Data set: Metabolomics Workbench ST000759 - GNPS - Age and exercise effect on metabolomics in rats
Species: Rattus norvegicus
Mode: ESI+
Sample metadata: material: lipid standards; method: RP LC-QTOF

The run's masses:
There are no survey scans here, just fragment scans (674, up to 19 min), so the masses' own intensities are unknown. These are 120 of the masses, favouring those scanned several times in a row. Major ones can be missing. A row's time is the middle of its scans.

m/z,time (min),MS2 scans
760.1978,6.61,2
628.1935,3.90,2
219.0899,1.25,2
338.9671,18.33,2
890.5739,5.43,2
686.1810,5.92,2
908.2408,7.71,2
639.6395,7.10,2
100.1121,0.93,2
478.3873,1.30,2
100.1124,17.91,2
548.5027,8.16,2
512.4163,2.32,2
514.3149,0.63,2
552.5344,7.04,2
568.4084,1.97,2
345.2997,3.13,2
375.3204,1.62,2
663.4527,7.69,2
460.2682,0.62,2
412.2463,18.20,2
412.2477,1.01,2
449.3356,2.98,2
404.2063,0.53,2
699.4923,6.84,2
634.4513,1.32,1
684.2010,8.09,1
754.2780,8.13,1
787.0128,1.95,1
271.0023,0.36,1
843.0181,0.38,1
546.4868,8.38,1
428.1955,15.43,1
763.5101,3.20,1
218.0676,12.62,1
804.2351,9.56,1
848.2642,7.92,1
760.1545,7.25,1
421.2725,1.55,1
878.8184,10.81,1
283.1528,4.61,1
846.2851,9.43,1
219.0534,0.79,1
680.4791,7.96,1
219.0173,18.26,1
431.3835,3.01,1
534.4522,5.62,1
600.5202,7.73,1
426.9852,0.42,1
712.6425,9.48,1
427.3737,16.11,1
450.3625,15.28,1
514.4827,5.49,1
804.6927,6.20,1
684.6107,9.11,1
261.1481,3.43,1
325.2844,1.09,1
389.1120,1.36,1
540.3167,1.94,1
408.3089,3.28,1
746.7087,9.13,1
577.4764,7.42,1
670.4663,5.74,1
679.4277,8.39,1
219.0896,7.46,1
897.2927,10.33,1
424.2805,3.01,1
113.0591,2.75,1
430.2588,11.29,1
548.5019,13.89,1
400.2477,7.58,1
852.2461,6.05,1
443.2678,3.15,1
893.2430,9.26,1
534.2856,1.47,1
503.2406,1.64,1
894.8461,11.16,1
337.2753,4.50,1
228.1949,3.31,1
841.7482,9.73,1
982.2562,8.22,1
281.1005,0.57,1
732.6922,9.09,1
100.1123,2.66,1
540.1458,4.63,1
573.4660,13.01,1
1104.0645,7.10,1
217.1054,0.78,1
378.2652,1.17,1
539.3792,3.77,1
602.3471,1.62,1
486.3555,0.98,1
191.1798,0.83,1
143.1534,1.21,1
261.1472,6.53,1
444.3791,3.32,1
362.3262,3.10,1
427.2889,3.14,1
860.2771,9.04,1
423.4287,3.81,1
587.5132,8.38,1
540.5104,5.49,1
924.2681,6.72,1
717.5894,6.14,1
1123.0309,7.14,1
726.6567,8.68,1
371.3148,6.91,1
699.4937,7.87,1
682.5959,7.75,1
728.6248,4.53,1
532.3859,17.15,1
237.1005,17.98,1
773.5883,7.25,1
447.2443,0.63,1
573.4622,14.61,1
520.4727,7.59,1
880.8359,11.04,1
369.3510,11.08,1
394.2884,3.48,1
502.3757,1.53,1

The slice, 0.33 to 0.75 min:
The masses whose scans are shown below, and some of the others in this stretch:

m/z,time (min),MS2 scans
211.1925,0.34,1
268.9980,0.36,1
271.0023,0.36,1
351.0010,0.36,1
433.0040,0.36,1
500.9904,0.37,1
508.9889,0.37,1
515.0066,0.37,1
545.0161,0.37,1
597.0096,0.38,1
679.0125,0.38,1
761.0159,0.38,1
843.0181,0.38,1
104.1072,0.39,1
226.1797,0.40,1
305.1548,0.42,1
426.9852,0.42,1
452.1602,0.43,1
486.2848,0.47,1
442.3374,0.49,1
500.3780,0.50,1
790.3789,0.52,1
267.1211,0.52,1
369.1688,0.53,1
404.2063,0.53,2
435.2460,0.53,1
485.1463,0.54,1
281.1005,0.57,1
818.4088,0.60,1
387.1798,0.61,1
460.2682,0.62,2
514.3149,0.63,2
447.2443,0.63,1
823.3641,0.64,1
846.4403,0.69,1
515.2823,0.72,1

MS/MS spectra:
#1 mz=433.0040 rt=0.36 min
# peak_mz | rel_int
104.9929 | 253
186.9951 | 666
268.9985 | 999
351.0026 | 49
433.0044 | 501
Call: Likely salt cluster ion: C10H15O10Na6+.

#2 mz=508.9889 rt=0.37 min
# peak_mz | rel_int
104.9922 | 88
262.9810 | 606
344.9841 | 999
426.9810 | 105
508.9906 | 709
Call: Likely inorganic or metal-containing ion.

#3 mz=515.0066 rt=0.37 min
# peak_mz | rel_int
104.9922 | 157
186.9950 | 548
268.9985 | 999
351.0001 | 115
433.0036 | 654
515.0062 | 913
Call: Likely salt cluster ion: C12H18O12Na7+.

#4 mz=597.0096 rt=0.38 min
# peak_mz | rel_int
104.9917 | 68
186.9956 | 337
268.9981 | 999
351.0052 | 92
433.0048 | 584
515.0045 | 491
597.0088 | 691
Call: Likely salt cluster ion: C14H21O14Na8+.

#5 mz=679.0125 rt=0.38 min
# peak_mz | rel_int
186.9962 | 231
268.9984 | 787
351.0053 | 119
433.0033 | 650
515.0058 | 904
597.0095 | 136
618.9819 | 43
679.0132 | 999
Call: Likely salt cluster ion: C16H24O16Na9+.

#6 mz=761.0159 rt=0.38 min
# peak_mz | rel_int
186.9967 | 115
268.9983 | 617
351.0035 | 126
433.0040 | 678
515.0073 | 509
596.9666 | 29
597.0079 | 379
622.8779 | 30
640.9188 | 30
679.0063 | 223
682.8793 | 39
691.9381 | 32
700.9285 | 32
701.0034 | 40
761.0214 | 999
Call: Likely salt cluster ion: C18H27O18Na10+.

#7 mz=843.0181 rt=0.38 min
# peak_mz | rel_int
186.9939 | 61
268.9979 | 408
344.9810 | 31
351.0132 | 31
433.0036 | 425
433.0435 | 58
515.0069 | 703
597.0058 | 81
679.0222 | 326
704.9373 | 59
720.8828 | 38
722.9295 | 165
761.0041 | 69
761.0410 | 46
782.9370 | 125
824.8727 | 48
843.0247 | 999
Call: Likely salt cluster ion: C20H30O20Na11+.

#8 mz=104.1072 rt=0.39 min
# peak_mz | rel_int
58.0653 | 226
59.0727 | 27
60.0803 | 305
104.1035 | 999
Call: Mass differences fit C2H6O to 58.0653. Tentative formulas, best first: C5H14NO+, score 0.72. Under C5H14NO+: peaks explained: 60.0803 C3H10N+, 58.0653 C3H8N+.

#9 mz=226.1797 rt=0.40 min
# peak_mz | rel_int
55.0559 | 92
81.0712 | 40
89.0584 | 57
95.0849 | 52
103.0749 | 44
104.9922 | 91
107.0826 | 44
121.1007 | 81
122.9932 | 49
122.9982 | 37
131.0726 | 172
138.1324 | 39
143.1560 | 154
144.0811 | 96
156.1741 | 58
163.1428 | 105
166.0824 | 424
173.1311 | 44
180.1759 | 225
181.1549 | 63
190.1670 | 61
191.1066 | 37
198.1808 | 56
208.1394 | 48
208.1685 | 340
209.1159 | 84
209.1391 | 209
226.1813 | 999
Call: The ion is C13H24NO2+.

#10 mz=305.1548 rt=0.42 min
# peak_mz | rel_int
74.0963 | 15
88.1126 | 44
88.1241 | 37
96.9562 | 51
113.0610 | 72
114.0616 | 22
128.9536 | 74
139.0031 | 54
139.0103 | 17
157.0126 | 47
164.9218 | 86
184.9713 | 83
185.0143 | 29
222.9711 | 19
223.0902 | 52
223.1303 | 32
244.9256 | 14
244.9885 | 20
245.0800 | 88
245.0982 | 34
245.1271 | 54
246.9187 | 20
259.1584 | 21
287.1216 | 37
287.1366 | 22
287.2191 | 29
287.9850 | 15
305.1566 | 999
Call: By mass alone: 113.0610 C6H9O2+, 88.1126 C5H14N+, 74.0963 C4H12N+.

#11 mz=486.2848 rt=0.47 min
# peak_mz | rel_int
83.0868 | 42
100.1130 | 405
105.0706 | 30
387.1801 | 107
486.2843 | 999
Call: By mass alone: 100.1130 C6H14N+, 83.0868 C6H11+. Tentative formulas, best first: C28H40NO6+, score 0.38.

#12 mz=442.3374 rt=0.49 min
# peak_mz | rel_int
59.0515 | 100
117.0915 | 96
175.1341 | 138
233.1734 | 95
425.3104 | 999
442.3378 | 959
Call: Likely PPG (7), CC(O)COC(C)COC(C)COC(C)COC(C)COC(C)COC(C)CO or a close isomer (C21H44O8, [M+NH4]+). Likely class: Organooxygen compounds.
Peak formulas, by exact mass: m/z 442.3378 C21H48NO8+ precursor | m/z 425.3104 C21H45O8+ (NH3 lost) | m/z 233.1734 C12H25O4+ | m/z 175.1341 C9H19O3+ | m/z 117.0915 C6H13O2+
Chance of each structure for C21H44O8 [M+NH4]+: PPG (7), CC(O)COC(C)COC(C)COC(C)COC(C)COC(C)COC(C)CO (0.41) | CC(O)COCC(C)OCC(C)OCC(C)OCC(C)OCC(C)OCC(C)O (0.07) | OCCCOCCCOCCCOCCCOCCCOCCCOCCCO (0.06) | not listed (0.46)

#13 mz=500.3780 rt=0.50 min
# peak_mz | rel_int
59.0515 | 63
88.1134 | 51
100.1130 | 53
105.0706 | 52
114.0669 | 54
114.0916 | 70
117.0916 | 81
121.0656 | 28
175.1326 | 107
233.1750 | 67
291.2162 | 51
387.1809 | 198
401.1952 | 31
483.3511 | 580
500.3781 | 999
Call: Tentatively PPG (8), CC(O)COC(C)COC(C)COC(C)COC(C)COC(C)COC(C)COC(C)CO (C24H50O9, [M+NH4]+). Likely class: Organooxygen compounds.
Peak formulas, by exact mass: m/z 500.3781 C24H54NO9+ precursor | m/z 483.3511 C24H51O9+ (NH3 lost) | m/z 233.1750 C12H25O4+ | m/z 175.1326 C9H19O3+ | m/z 121.0656 C8H9O+ | m/z 117.0916 C6H13O2+ | m/z 105.0706 C8H9+
Chance of each structure for C24H50O9 [M+NH4]+: PPG (8), CC(O)COC(C)COC(C)COC(C)COC(C)COC(C)COC(C)COC(C)CO (0.69) | CC(O)COC(C)COC(C)COC(C)COCC(C)OCC(C)OCC(C)OCC(C)O (0.08) | OCCCOCCCOCCCOCCCOCCCOCCCOCCCOCCCO (0.04) | not listed (0.19)

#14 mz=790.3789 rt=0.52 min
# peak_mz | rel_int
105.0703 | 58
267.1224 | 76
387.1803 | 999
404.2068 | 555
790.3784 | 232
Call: Tentative composition C44H56NO12+. Another ion of the same compound would help confirm this.
Peak formulas, by exact mass: m/z 790.3784 C44H56NO12+ precursor | m/z 404.2068 C22H30NO6+ | m/z 387.1803 C22H27O6+ | m/z 267.1224 C14H19O5+ | m/z 105.0703 C8H9+

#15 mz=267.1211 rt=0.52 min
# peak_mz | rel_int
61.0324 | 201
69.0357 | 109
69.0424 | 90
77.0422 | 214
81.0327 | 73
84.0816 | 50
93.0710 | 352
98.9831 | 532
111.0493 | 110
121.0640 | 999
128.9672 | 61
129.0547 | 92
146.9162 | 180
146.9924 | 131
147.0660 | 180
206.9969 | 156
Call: Mass differences fit C6H10O4 to 121.0640. By mass alone: 93.0710 C7H9+.

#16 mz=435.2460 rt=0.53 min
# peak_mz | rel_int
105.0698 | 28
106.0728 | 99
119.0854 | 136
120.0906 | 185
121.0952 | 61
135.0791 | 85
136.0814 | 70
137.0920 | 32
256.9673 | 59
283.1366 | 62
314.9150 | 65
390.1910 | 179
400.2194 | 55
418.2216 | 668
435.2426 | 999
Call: Mass differences fit NH3 to 418.2216, C2H7N to 390.1910.

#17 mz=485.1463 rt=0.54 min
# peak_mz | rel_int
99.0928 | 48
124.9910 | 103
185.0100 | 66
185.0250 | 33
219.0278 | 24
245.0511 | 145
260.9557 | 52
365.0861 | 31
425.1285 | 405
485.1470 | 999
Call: Mass differences fit C2H4O2 to 425.1285. By mass alone: 99.0928 C5H11N2+.

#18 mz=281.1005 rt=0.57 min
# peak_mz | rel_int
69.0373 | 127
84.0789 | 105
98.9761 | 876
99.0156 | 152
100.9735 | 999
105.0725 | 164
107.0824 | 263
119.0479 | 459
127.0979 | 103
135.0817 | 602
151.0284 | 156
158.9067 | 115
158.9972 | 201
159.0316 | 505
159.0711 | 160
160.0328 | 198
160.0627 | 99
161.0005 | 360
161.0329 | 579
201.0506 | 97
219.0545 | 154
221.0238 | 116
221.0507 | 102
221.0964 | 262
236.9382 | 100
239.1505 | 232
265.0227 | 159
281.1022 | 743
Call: Mass differences fit C6H10O5 to 119.0479. By mass alone: 84.0789 C5H10N+.

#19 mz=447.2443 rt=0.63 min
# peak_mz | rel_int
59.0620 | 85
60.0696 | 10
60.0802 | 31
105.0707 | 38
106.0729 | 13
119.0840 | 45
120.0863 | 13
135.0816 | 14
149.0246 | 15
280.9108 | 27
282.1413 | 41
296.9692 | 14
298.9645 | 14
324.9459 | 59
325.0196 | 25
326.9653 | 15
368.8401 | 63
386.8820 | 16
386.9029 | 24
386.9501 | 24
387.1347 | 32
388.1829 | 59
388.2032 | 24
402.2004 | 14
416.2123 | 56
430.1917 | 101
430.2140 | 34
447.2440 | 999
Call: By mass alone: 60.0802 C3H10N+, 59.0620 C2H7N2+.

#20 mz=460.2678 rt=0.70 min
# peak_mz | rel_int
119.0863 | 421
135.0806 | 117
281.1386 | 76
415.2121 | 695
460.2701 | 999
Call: Tentative composition C26H38NO6+.
Peak formulas, by exact mass: m/z 460.2701 C26H38NO6+ precursor | m/z 415.2121 C24H31O6+ (C2H7N lost) | m/z 281.1386 C15H21O5+ | m/z 135.0806 C9H11O+ | m/z 119.0863 C9H11+

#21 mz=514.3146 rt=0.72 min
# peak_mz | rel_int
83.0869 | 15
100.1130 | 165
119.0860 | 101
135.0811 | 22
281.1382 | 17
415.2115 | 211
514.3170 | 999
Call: By mass alone: 100.1130 C6H14N+, 83.0869 C6H11+. Tentative formulas, best first: C30H44NO6+, score 0.30.

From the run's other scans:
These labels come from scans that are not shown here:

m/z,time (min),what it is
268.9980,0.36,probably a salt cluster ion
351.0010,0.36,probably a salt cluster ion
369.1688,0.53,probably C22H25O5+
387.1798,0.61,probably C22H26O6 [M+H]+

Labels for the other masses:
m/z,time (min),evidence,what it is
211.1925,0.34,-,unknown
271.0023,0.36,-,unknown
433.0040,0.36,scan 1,probably a salt cluster ion
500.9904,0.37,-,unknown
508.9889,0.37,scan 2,probably an inorganic or metal-containing ion
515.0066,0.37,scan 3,probably a salt cluster ion
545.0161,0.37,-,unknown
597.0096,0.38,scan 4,probably a salt cluster ion
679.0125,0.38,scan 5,probably a salt cluster ion
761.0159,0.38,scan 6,probably a salt cluster ion
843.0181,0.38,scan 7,probably a salt cluster ion
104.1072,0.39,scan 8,unknown
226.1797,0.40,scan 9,probably C13H24NO2+
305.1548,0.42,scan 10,unknown
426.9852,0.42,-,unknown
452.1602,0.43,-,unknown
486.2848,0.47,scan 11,unknown
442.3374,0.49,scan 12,"likely PPG (7) or an isomer, C21H44O8 [M+NH4]+, usually a lab contaminant"
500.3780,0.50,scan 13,"tentatively PPG (8), C24H50O9 [M+NH4]+, usually a lab contaminant"
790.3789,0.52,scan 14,tentatively C44H56NO12+
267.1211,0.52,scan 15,unknown
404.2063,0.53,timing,probably [M+NH4]+ of the molecule that gives 387.1798 (C22H26O6)
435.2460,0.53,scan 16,unknown
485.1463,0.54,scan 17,unknown
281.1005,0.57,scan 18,unknown
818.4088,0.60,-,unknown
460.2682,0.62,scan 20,tentatively C26H38NO6+
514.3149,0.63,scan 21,unknown
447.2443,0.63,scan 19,unknown
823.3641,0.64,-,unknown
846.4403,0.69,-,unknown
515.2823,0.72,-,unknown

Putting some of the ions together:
- At 0.61 min, 2 masses probably come from one molecule, C22H26O6: 387.1798 [M+H]+ and 404.2063 [M+NH4]+.